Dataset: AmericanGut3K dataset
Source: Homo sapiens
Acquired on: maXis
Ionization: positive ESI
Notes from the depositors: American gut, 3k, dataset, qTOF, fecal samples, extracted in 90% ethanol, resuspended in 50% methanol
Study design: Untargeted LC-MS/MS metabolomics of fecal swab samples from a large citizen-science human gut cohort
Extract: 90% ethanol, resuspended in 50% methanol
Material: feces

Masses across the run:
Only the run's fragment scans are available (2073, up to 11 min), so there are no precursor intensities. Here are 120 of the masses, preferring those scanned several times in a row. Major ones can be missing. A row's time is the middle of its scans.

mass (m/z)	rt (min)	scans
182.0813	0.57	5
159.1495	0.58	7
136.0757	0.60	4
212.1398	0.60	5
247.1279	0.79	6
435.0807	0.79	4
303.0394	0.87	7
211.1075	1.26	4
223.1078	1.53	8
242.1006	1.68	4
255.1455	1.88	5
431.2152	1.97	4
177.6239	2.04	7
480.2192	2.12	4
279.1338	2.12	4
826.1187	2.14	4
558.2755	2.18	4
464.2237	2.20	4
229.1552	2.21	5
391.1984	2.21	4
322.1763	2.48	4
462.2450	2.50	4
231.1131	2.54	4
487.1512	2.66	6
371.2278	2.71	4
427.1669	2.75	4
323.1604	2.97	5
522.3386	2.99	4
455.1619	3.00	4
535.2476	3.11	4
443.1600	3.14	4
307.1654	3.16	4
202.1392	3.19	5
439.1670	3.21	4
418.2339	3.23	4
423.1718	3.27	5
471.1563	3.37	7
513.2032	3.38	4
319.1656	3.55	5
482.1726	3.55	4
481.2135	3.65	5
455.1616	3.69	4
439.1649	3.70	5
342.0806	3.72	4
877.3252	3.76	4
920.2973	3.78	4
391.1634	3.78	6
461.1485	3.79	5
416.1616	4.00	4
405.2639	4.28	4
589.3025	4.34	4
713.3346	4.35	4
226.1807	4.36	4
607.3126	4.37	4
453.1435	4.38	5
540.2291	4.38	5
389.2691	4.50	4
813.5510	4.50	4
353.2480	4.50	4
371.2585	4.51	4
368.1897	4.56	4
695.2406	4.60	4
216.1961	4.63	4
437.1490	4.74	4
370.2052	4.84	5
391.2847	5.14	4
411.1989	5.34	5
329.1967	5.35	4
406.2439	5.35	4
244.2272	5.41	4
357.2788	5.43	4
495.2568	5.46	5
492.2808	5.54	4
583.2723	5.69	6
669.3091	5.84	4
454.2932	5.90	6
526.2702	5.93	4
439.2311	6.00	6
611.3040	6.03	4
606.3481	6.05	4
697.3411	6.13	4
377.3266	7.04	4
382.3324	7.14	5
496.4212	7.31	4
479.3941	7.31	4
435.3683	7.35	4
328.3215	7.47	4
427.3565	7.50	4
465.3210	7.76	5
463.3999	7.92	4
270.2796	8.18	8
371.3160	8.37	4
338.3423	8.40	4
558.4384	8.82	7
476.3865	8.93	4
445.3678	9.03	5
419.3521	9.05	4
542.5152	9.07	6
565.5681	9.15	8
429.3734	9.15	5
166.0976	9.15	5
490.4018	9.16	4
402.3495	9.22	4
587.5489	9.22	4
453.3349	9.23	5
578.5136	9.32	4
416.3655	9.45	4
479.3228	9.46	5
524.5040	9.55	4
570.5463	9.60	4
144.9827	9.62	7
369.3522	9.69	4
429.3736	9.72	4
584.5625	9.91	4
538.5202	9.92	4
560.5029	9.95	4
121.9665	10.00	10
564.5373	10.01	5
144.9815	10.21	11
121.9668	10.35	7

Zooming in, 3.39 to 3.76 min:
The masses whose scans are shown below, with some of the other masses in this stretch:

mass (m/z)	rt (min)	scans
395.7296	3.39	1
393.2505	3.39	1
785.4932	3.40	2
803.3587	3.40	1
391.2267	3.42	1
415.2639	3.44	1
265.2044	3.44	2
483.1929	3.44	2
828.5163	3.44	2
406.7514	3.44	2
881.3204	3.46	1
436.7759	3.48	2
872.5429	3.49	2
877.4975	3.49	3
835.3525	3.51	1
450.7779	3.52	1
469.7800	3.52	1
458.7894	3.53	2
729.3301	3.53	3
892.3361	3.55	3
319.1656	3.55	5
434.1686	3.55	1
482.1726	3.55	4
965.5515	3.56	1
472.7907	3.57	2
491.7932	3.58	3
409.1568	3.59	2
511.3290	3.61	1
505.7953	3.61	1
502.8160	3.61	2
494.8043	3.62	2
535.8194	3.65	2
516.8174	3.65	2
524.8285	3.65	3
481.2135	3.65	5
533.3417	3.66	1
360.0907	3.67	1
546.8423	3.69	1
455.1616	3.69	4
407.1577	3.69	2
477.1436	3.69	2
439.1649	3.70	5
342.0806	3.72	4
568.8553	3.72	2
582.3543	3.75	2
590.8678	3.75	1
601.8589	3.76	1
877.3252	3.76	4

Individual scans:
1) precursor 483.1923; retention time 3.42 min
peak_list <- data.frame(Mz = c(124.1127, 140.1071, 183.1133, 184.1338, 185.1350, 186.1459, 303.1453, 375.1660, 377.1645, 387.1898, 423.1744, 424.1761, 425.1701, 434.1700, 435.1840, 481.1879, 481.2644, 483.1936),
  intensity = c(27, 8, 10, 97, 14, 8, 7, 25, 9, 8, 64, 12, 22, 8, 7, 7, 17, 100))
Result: By mass alone: 140.1071 C8H14NO+, 124.1127 C8H14N+.

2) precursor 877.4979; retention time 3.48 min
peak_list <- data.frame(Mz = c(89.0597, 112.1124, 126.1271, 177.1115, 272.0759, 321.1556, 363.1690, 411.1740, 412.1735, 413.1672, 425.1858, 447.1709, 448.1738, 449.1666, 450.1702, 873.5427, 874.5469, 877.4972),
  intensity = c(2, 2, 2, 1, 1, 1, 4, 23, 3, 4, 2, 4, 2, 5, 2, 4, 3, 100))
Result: Best ion formula, uncertain: C38H78NaO20+. This ion alone may not settle the call.

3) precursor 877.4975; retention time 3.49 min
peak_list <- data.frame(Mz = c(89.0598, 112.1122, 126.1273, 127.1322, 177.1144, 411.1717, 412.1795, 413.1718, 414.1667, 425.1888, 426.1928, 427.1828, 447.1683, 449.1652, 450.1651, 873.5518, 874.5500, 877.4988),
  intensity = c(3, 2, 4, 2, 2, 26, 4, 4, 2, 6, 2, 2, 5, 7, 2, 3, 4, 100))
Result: [M+Na]+ of C38H78O20; best candidate, uncertain: OCCOCCOCCOCCOCCOCCOCCOCCOCCOCCOCCOCCOCCOCCOCCOCCOCCOCCOCCO. This ion alone may not settle the call.
Peak assignments: 89.0598 C4H9O2+; 427.1828 C17H31O12+; 877.4988 precursor

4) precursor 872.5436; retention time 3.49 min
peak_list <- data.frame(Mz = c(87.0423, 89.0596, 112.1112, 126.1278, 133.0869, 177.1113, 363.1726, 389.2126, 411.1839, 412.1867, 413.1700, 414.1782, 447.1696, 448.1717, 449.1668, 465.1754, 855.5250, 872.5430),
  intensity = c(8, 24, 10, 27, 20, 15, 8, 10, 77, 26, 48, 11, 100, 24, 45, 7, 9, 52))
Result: Elutes with scan 3, and the two masses fit one molecule, C38H78O20, as [M+Na]+ there and [M+NH4]+ here. The ion is then C38H82NO20+.
Peak assignments: 89.0596 C4H9O2+; 133.0869 C6H13O3+; 389.2126 C26H29O3+; 411.1839 C27H25NO3+•; 413.1700 C19H27NO9+•; 414.1782 C19H28NO9+; 447.1696 C16H31O14+; 449.1668 C19H29O12+; 465.1754 C23H29O10+; 872.5430 precursor

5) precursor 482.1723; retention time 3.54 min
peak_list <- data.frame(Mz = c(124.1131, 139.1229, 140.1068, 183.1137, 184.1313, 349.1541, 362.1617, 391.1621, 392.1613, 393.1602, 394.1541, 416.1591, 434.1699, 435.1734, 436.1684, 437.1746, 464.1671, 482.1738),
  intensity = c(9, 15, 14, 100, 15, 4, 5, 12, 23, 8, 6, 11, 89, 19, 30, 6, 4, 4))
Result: Precursor loses CH2O2 to 436.1684, CH4S to 434.1699. By mass alone: 139.1229 C8H15N2+.

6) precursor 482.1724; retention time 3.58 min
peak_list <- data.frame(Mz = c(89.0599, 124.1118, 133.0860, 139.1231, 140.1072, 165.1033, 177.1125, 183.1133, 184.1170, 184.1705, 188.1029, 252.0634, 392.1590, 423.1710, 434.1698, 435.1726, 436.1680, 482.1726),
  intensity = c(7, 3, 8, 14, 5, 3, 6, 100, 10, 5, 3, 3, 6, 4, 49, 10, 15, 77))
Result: Ranked ion formulas (unconfirmed): C25H25FN3O6+ 0.36; C28H24N3O5+ 0.33. Precursor loses CH2O2 to 436.1680, CH4S to 434.1698. By mass alone: 139.1231 C8H15N2+, 89.0599 C4H9O2+.

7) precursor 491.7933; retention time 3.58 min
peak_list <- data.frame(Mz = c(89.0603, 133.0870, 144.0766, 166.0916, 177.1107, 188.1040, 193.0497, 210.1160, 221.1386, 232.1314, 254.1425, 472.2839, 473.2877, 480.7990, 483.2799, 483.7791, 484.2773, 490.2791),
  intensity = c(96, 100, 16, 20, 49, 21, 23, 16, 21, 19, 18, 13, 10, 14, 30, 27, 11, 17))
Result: By mass alone: 144.0766 C5H10N3O2+, 89.0603 C4H9O2+. Often a marker: 89.0603 (polyethylene glycol unit); isomers are possible.

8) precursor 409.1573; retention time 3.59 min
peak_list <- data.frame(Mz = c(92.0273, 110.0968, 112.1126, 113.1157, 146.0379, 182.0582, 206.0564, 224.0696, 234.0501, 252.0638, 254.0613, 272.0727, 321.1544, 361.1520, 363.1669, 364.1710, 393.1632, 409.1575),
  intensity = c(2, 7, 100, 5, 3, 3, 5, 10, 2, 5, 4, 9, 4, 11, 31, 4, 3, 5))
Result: By mass alone: 112.1126 C7H14N+, 110.0968 C7H12N+.

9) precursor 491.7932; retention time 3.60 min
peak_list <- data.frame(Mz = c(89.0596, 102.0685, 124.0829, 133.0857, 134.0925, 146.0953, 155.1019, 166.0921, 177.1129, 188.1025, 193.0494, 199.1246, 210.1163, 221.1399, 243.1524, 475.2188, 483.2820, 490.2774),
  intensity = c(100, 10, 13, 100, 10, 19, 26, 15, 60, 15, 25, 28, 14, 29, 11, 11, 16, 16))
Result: By mass alone: 89.0596 C4H9O2+. Often a marker: 89.0596 (polyethylene glycol unit); isomers are possible.

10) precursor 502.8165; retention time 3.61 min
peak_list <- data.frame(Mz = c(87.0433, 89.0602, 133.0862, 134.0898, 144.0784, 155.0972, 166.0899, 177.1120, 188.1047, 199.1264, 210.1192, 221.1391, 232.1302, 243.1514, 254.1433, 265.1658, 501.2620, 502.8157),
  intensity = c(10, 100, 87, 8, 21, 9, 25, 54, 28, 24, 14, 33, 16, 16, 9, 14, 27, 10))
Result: By mass alone: 133.0862 C6H13O3+, 89.0602 C4H9O2+. Often a marker: 133.0862 (polyethylene glycol unit), 89.0602 (polyethylene glycol unit); isomers are possible.

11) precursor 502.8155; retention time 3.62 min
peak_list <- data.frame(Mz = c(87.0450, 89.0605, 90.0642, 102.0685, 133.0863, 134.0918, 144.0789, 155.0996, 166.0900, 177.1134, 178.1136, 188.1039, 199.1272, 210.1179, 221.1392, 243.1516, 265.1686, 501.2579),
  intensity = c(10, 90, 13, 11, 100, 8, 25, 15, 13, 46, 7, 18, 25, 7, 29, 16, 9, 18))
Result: By mass alone: 133.0863 C6H13O3+, 89.0605 C4H9O2+, 87.0450 C4H7O2+. Often a marker: 133.0863 (polyethylene glycol unit), 89.0605 (polyethylene glycol unit); isomers are possible.

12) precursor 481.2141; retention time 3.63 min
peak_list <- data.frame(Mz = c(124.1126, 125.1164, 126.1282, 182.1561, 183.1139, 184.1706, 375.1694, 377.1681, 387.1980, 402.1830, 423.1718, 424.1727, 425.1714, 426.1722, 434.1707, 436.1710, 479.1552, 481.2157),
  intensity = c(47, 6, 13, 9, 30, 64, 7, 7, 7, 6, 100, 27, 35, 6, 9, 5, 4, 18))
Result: By mass alone: 126.1282 C8H16N+, 124.1126 C8H14N+.

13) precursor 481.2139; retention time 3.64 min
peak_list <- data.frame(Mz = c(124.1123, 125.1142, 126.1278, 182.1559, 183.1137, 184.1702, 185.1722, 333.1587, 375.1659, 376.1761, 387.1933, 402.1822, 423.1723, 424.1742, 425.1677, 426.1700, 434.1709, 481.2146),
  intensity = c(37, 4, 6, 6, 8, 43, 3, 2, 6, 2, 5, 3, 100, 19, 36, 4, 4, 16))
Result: Ranked ion formulas (unconfirmed): C27H30FN2O5+ 0.10. By mass alone: 126.1278 C8H16N+, 124.1123 C8H14N+.

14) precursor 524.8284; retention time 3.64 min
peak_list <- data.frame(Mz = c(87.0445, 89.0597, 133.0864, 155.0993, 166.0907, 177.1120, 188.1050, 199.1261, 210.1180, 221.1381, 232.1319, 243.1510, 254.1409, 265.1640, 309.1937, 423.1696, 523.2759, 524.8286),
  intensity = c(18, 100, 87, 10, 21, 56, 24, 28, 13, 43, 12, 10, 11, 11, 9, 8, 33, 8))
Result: By mass alone: 133.0864 C6H13O3+, 89.0597 C4H9O2+, 87.0445 C4H7O2+. Often a marker: 133.0864 (polyethylene glycol unit), 89.0597 (polyethylene glycol unit); isomers are possible.

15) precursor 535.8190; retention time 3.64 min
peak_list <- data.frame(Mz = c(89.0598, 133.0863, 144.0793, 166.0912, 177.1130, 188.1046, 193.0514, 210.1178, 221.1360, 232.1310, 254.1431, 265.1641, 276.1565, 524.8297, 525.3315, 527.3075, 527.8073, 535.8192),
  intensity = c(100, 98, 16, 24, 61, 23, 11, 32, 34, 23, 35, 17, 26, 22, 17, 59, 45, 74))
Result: By mass alone: 133.0863 C6H13O3+, 89.0598 C4H9O2+. Often a marker: 133.0863 (polyethylene glycol unit), 89.0598 (polyethylene glycol unit); isomers are possible.

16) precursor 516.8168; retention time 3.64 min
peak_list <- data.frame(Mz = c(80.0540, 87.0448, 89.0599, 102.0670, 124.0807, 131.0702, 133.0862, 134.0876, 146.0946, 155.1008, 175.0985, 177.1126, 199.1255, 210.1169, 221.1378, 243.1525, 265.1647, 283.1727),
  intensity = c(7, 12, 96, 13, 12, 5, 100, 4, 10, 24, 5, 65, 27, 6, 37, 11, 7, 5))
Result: By mass alone: 133.0862 C6H13O3+, 89.0599 C4H9O2+, 87.0448 C4H7O2+. Often a marker: 133.0862 (polyethylene glycol unit), 89.0599 (polyethylene glycol unit); isomers are possible.

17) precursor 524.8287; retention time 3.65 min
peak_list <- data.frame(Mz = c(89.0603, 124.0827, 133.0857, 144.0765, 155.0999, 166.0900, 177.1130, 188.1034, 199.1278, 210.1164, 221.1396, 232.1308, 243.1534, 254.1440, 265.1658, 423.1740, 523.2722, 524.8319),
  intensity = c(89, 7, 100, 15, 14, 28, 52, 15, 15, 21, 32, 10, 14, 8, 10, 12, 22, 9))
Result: By mass alone: 144.0765 C5H10N3O2+, 89.0603 C4H9O2+. Often a marker: 89.0603 (polyethylene glycol unit); isomers are possible.

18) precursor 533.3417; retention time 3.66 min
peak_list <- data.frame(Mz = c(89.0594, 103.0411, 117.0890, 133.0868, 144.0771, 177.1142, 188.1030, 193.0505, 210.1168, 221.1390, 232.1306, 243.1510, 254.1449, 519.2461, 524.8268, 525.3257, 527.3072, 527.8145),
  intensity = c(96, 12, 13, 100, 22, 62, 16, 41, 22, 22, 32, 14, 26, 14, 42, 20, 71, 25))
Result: By mass alone: 133.0868 C6H13O3+, 89.0594 C4H9O2+. Often a marker: 133.0868 (polyethylene glycol unit), 89.0594 (polyethylene glycol unit); isomers are possible.

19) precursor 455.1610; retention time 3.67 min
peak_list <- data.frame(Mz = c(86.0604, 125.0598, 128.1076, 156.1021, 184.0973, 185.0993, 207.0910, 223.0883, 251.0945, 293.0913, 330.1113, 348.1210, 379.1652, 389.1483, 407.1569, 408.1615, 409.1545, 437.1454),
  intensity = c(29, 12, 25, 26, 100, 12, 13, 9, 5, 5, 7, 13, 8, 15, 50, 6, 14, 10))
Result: Best ion formula, uncertain: C27H23N2O5+. This ion alone may not settle the call.
Peak assignments: 86.0604 C4H8NO+; 125.0598 C7H9O2+; 184.0973 C9H14NO3+; 207.0910 C14H11N2+; 293.0913 C17H13N2O3+; 330.1113 C21H16NO3+; 389.1483 C23H21N2O4+ loss of C4H2O; 409.1545 C26H21N2O3+ loss of CH2O2

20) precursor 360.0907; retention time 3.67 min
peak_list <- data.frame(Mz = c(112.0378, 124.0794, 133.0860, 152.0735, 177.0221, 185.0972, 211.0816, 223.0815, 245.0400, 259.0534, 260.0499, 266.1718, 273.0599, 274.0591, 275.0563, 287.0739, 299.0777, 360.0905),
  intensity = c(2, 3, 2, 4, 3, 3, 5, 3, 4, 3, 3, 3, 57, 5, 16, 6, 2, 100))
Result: The ion is C18H16ClFN3O2+. This ion alone may not settle the call.
Peak assignments: 259.0534 C15H12ClO2+; 273.0599 C15H11ClFN2+ loss of C3H5NO2; 287.0739 C16H13ClFN2+ loss of C2H3NO2; 360.0905 precursor

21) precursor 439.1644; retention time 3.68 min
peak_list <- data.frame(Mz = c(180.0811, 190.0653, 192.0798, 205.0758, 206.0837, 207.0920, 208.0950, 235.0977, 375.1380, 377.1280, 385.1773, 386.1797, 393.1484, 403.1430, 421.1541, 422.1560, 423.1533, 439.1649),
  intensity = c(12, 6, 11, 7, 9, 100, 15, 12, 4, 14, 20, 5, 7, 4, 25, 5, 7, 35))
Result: The ion is C22H24ClN6O2+.
Peak assignments: 180.0811 C13H10N+; 190.0653 C14H8N+; 192.0798 C8H15ClNO2+; 205.0758 C14H9N2+; 207.0920 C14H11N2+; 235.0977 C14H11N4+; 377.1280 C20H18ClN6+ loss of C2H6O2; 385.1773 C22H21N6O+; 403.1430 C22H20ClN6+ loss of 2 H2O; 421.1541 C22H22ClN6O+ loss of H2O; 439.1649 precursor

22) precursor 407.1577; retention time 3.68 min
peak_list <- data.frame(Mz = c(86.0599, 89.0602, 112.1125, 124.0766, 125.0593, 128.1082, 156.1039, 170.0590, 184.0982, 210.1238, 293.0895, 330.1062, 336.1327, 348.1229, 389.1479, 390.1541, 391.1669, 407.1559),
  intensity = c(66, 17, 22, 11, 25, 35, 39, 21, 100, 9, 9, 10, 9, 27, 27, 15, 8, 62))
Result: Best ion formula, uncertain: C21H24N2NaO5+.
Peak assignments: 86.0599 C4H8NO+; 112.1125 C7H14N+; 124.0766 C7H10NO+; 125.0593 C7H9O2+; 184.0982 C10H13N2Na+•; 293.0895 C15H14N2NaO3+; 348.1229 C21H18NO4+; 389.1479 C21H22N2NaO4+ loss of H2O; 390.1541 C21H23N2NaO4+•; 407.1559 precursor

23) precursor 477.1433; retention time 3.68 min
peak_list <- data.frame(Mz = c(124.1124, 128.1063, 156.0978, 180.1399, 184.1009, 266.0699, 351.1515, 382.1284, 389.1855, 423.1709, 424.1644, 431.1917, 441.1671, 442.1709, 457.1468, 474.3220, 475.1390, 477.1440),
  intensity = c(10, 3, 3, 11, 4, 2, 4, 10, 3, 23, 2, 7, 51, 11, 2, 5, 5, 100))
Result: Precursor loses HCl to 441.1671. By mass alone: 124.1124 C8H14N+.

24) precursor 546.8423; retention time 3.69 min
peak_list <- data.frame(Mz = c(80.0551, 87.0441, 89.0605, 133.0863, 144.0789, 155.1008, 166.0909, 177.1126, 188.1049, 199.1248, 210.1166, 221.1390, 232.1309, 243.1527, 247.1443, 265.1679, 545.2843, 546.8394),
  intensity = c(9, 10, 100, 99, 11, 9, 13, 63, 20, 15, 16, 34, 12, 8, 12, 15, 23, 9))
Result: By mass alone: 133.0863 C6H13O3+, 89.0605 C4H9O2+, 87.0441 C4H7O2+. Often a marker: 133.0863 (polyethylene glycol unit), 89.0605 (polyethylene glycol unit); isomers are possible.

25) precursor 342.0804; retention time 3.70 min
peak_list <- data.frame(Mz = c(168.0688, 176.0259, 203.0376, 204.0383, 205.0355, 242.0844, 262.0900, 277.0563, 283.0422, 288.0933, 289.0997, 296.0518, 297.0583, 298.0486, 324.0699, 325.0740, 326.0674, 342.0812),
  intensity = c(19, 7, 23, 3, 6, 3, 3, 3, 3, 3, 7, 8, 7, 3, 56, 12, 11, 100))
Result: alpha-Hydroxymidazolam, C18H13ClFN3O, [M+H]+, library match (level 2). SMILES OCc1ncc2n1-c1ccc(Cl)cc1C(c1ccccc1F)=NC2.
Peak assignments: 283.0422 C16H9ClFN2+ loss of C2H5NO; 288.0933 C18H11FN3+; 296.0518 C17H10ClFN2+•; 297.0583 C17H11ClFN2+ loss of CH3NO; 324.0699 C18H12ClFN3+ loss of H2O; 342.0812 precursor

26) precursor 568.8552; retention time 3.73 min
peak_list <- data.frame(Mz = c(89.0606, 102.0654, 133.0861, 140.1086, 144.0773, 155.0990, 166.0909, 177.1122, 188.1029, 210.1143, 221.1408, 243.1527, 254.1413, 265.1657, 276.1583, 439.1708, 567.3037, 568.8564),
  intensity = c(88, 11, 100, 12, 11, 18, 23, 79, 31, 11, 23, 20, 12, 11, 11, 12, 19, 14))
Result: By mass alone: 133.0861 C6H13O3+. Often a marker: 133.0861 (polyethylene glycol unit); isomers are possible.

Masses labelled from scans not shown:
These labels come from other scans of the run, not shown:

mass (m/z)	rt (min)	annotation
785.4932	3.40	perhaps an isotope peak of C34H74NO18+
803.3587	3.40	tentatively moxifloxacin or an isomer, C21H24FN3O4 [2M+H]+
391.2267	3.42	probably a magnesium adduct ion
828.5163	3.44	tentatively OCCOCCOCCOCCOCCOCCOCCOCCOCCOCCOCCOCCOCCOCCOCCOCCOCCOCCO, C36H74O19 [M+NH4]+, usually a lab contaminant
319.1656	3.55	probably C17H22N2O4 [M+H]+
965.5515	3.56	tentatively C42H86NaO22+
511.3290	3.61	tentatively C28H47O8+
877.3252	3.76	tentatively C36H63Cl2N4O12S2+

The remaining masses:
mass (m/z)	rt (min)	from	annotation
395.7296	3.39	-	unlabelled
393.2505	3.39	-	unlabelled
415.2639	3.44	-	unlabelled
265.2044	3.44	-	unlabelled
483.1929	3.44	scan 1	unlabelled
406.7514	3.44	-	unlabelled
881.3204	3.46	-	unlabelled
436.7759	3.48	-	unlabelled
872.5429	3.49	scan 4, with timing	probably [M+NH4]+ of the molecule that gives 877.4975 (C38H78O20), usually a lab contaminant
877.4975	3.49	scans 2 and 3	tentatively OCCOCCOCCOCCOCCOCCOCCOCCOCCOCCOCCOCCOCCOCCOCCOCCOCCOCCOCCO, C38H78O20 [M+Na]+, usually a lab contaminant
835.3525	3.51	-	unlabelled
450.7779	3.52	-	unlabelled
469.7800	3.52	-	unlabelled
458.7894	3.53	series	likely a PEG-type polymer or detergent, one of a series with steps of C2H4O
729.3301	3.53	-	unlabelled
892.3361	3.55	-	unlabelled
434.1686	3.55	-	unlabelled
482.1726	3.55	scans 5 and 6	unlabelled
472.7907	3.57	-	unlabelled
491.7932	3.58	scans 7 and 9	unlabelled
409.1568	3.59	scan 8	unlabelled
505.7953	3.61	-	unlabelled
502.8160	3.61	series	likely a PEG-type polymer or detergent, one of a series with steps of C2H4O
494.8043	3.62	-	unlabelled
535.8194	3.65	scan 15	unlabelled
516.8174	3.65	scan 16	unlabelled
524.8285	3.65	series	likely a PEG-type polymer or detergent, one of a series with steps of C2H4O
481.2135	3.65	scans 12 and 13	unlabelled
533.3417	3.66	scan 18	unlabelled
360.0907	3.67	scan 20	probably C18H16ClFN3O2+
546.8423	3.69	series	likely a PEG-type polymer or detergent, one of a series with steps of C2H4O
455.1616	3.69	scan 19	tentatively C27H23N2O5+
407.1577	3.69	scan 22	tentatively C21H24N2NaO5+
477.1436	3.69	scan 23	unlabelled
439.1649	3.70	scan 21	C22H24ClN6O2+
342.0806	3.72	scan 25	putatively alpha-Hydroxymidazolam, C18H13ClFN3O [M+H]+
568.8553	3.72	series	likely a PEG-type polymer or detergent, one of a series with steps of C2H4O
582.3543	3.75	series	likely a PEG-type polymer or detergent, one of a series with steps of C2H4O
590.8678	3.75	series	likely a PEG-type polymer or detergent, one of a series with steps of C2H4O
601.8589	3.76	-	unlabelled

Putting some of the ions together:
- At 3.49 min, 2 masses probably come from one molecule, tentatively OCCOCCOCCOCCOCCOCCOCCOCCOCCOCCOCCOCCOCCOCCOCCOCCOCCOCCOCCO (C38H78O20), usually a lab contaminant: 877.4975 [M+Na]+ and 872.5429 [M+NH4]+.